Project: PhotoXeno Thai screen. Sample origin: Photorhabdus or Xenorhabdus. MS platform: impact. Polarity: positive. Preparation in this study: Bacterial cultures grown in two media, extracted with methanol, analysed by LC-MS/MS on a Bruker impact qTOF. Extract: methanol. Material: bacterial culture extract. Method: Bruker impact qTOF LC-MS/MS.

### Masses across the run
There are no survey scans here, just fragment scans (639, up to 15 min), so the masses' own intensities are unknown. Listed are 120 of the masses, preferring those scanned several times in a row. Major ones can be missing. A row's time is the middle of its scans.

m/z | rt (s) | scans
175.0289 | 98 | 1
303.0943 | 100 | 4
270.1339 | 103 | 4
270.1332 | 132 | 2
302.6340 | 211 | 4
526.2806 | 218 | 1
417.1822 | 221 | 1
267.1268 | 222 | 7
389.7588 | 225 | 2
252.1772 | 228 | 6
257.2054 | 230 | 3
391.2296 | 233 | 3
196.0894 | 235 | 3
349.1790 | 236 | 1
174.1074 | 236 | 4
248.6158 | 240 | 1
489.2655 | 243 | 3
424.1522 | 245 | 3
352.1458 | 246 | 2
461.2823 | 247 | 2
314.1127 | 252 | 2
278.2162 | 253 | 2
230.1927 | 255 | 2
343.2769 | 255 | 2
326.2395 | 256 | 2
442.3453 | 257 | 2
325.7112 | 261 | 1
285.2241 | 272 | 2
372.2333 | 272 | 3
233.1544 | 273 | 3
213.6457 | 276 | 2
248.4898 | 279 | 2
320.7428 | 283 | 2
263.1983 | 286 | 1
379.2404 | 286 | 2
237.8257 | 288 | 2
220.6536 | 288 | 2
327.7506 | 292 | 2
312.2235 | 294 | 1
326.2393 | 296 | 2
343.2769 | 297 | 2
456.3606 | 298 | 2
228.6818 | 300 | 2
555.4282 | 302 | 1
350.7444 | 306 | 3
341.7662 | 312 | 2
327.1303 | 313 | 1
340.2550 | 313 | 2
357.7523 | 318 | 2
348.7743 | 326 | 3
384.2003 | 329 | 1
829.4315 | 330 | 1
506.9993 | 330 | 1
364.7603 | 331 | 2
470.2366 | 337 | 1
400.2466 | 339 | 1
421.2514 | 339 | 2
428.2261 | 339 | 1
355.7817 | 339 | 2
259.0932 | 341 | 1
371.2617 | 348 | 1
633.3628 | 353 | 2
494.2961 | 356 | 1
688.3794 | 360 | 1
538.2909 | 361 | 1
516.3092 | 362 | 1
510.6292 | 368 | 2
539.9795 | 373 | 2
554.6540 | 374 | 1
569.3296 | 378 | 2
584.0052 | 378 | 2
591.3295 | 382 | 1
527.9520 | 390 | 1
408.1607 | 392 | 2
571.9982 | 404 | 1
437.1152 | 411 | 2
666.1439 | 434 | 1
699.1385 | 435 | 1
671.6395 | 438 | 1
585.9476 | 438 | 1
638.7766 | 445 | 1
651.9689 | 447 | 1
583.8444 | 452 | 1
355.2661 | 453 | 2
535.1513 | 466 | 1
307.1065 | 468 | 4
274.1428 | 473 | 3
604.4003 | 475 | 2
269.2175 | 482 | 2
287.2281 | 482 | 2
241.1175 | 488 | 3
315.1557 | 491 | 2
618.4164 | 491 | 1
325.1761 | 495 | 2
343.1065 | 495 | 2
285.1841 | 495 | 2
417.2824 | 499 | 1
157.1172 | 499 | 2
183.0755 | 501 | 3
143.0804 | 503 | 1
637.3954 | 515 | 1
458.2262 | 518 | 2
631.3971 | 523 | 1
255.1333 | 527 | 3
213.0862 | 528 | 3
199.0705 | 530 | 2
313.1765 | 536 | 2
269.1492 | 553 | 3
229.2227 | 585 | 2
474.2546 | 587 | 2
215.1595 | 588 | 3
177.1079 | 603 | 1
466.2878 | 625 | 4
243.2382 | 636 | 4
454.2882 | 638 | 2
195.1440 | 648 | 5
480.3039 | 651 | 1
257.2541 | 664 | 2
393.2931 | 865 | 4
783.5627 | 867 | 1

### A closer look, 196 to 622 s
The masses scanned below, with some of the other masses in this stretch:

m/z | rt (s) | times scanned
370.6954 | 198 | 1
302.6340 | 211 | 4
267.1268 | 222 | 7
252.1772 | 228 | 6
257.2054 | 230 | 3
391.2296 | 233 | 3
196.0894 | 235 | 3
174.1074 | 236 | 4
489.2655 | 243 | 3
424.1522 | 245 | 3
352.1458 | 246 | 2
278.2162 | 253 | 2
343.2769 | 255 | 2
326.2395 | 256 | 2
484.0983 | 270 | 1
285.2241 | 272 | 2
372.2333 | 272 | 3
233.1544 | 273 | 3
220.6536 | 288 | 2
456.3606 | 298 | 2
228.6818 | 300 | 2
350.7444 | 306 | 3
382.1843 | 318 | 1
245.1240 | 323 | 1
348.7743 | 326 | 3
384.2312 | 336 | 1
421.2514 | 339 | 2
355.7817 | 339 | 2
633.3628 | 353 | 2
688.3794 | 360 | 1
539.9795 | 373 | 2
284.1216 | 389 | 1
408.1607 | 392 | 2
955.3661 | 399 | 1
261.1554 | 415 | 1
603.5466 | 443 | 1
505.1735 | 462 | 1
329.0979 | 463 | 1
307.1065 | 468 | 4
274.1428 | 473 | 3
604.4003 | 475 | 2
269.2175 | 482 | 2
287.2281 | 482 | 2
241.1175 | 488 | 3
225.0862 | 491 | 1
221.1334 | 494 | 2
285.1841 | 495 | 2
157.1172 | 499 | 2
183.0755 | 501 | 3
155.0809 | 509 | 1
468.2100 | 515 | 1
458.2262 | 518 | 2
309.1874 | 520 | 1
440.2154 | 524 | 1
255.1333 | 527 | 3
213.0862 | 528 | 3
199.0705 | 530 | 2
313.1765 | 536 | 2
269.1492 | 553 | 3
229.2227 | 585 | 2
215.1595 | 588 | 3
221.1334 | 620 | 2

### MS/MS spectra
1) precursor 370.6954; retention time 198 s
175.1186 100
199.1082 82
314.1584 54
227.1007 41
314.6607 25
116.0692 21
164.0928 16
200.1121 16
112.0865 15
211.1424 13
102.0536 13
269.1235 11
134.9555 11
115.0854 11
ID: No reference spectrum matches. Formula: undetermined. Low-mass fragments fit 116.0692 C5H10NO2+, 115.0854 C5H11N2O+, 102.0536 C4H8NO2+.

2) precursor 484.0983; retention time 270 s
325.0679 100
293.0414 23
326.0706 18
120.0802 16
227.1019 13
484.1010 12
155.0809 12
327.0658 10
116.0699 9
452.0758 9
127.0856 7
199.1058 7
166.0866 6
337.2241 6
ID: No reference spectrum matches. Candidate ion formulas, none certain: C15H22N3O15+, score 0.08. Low-mass fragments fit 116.0699 C5H10NO2+.

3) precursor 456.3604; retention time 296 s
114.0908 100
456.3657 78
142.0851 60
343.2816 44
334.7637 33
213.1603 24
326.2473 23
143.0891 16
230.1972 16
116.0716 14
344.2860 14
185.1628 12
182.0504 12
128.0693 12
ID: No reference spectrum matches. Formula: undetermined. Low-mass fragments fit 116.0716 C5H10NO2+.

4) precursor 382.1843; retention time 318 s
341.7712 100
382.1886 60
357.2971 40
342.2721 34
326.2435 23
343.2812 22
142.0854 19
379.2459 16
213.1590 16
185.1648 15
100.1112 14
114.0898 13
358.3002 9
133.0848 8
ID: Best ion formula, uncertain: C19H28NO7+. A better scan would help confirm this. Much of the strong signal is not assigned to this ion.

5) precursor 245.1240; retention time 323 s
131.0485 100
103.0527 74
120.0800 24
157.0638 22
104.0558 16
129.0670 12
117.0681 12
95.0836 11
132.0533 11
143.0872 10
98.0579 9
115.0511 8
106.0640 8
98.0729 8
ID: Best ion formula, uncertain: C14H17N2O2+. A better scan would help confirm this.

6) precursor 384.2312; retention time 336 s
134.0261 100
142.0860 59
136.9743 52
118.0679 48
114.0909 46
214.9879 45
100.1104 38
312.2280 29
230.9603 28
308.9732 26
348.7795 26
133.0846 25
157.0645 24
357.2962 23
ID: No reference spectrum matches. Formula: undetermined. Low-mass fragments fit 100.1104 C6H14N+.

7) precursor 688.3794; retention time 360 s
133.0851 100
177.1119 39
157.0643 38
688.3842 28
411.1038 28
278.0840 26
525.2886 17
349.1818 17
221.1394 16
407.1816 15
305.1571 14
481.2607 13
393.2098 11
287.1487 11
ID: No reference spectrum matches. Candidate ion formulas, none certain: C41H54NO8+, score 0.08.

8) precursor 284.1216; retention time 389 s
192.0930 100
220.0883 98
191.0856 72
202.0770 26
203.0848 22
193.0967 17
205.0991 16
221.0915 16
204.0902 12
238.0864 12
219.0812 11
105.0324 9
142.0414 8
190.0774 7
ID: Reads as calcium adduct ion (CaC12H24N2OS+).

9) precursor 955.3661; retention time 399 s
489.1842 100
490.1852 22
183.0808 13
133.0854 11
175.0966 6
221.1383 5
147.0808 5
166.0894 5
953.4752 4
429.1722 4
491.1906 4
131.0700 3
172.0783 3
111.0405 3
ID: Best ion formula, uncertain: C44H60N4NaO18+. This ion alone may not settle the call.

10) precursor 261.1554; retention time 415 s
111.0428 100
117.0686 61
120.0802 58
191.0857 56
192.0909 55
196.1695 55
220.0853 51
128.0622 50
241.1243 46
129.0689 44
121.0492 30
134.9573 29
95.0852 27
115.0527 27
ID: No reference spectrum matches. Formula: undetermined.

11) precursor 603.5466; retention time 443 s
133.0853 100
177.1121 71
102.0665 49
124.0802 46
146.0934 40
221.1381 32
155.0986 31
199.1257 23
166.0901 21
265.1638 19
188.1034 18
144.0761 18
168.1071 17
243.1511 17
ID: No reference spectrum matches. Candidate ion formulas, none certain: C36H76O4P+, score 0.28.

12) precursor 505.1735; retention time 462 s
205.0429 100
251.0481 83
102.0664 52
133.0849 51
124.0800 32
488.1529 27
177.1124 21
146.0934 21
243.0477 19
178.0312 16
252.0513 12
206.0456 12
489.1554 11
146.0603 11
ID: Ion C28H29N2O5S+, likely [M+H]+ of C28H28N2O5S; structure open. A better scan would help confirm this.

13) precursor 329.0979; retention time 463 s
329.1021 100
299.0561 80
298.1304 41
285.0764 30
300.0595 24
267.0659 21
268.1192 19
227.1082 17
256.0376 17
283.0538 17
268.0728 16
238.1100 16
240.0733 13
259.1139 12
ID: Assigned ions: 299.0561 C16H11O6+, 285.0764 C16H13O5+. Best ion formula, uncertain: C18H17O6+.
Possible structures for C18H16O6 [M+H]+ (probability):
4'-Hydroxy-5,6,7-trimethoxyflavone, COc1cc2oc(-c3ccc(O)cc3)cc(=O)c2c(OC)c1OC 10%
5-hydroxy-2,6,7-trimethoxy-3-phenylchromen-4-one, COc1cc2oc(OC)c(-c3ccccc3)c(=O)c2c(O)c1OC 3%
none of these 87%

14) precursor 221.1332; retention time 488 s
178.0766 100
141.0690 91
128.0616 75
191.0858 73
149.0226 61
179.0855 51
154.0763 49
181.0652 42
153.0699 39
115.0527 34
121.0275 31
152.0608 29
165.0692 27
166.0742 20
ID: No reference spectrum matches. Candidate ion formulas, none certain: C17H17+, score 0.47. Losses from the precursor: C3H6 to 179.0855, C5H8 to 153.0699.

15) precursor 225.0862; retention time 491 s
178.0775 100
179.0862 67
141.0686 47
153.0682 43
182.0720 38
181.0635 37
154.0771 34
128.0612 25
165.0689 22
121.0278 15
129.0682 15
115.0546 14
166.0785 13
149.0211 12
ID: Fragments: 181.0635 C13H9O+, 179.0862 C14H11+, 165.0689 C13H9+, 153.0682 C12H9+, 141.0686 C11H9+, 121.0278 C7H5O2+. Ion C15H13O2+, likely [M+H]+ of C15H12O2; structure open.

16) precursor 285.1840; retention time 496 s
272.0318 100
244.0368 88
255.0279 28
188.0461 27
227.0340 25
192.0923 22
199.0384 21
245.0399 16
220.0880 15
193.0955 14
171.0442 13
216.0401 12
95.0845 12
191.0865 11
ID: Likely metal adduct ion.

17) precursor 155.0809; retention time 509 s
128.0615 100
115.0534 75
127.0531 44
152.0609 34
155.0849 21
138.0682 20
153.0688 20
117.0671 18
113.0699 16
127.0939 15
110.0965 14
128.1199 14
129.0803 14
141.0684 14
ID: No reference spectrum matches. Formula: undetermined. Losses from the precursor: C2H2O to 113.0699.

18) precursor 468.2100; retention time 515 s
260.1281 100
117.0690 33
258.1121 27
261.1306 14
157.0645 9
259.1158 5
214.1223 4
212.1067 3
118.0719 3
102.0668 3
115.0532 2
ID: Assigned ions: 260.1281 C15H18NO3+, 258.1121 C15H16NO3+, 157.0645 C11H9O+, 117.0690 C9H9+. Best ion formula, uncertain: C25H30N3O6+.
Possible structures for C25H29N3O6 [M+H]+ (probability):
CCOC(=O)C(CCc1ccccc1)N(N=O)C(C)C(=O)N1Cc2ccccc2CC1C(=O)O 19%
none of these 81%

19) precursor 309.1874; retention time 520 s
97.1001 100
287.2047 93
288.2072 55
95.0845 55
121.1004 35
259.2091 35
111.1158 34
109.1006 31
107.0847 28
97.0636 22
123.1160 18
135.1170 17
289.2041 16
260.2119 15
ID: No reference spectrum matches. Formula: undetermined. Low-mass fragments fit 135.1170 C10H15+, 111.1158 C8H15+, 97.1001 C7H13+.

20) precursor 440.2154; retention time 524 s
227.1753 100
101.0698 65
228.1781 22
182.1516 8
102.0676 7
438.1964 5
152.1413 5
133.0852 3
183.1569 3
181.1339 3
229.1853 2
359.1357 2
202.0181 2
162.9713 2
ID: Best ion formula, uncertain: C22H35NO6P+. This ion alone may not settle the call. Much of the strong signal is not assigned to this ion.

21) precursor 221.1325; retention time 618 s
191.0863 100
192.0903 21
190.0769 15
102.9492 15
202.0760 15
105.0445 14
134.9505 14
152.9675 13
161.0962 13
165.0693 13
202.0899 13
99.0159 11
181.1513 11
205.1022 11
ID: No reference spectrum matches. Candidate ion formulas, none certain: C17H17+, score 0.68. Under C17H17+: fragments: 205.1022 C16H13+, 191.0863 C15H11+, 165.0693 C13H9+. Losses from the precursor: C4H8 to 165.0693.

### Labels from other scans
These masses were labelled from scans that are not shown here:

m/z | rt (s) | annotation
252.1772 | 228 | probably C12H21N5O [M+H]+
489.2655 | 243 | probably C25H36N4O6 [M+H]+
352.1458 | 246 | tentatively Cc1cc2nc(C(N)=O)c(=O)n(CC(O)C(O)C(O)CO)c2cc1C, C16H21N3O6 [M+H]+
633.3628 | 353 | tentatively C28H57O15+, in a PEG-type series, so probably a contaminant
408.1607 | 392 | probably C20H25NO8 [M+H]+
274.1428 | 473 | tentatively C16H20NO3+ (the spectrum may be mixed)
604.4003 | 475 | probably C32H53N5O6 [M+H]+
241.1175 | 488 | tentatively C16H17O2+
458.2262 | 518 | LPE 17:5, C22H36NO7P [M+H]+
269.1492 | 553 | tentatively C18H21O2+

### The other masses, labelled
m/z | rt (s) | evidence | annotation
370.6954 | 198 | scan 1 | not assigned
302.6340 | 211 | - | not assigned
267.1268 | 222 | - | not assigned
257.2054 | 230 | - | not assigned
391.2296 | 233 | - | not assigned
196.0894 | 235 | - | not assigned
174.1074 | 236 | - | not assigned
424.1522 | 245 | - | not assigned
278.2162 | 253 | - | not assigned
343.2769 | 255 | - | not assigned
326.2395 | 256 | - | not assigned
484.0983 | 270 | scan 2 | not assigned
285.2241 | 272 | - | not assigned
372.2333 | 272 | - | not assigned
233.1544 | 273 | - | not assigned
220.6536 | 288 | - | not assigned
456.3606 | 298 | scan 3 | not assigned
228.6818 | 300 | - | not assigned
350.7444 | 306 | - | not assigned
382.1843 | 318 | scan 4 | tentatively C19H28NO7+ (the spectrum may be mixed)
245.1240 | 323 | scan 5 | tentatively C14H17N2O2+
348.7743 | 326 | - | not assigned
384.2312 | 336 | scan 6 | not assigned
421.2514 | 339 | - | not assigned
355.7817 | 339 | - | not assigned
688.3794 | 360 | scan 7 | not assigned
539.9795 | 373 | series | probably an ethoxylated polymer, in a series with steps of C2H4O
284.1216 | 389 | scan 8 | probably a calcium adduct ion
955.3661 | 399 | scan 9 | tentatively C44H60N4NaO18+
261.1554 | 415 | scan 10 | not assigned
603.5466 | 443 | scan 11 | not assigned
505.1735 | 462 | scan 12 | probably C28H28N2O5S [M+H]+
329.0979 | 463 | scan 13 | tentatively C18H17O6+
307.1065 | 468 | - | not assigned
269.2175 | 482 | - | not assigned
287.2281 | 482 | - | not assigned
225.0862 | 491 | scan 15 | probably C15H12O2 [M+H]+
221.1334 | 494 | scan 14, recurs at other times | not assigned (perhaps background, or a peak's tail)
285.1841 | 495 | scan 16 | probably a metal adduct ion
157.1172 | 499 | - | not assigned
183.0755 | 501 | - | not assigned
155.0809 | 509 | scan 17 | not assigned
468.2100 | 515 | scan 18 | tentatively C25H30N3O6+
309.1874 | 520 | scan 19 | not assigned
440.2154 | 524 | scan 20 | tentatively C22H35NO6P+ (the spectrum may be mixed)
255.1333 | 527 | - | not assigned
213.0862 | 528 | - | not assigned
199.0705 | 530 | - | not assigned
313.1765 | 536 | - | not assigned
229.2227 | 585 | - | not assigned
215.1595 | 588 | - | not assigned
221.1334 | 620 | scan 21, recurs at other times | not assigned (perhaps background, or a peak's tail)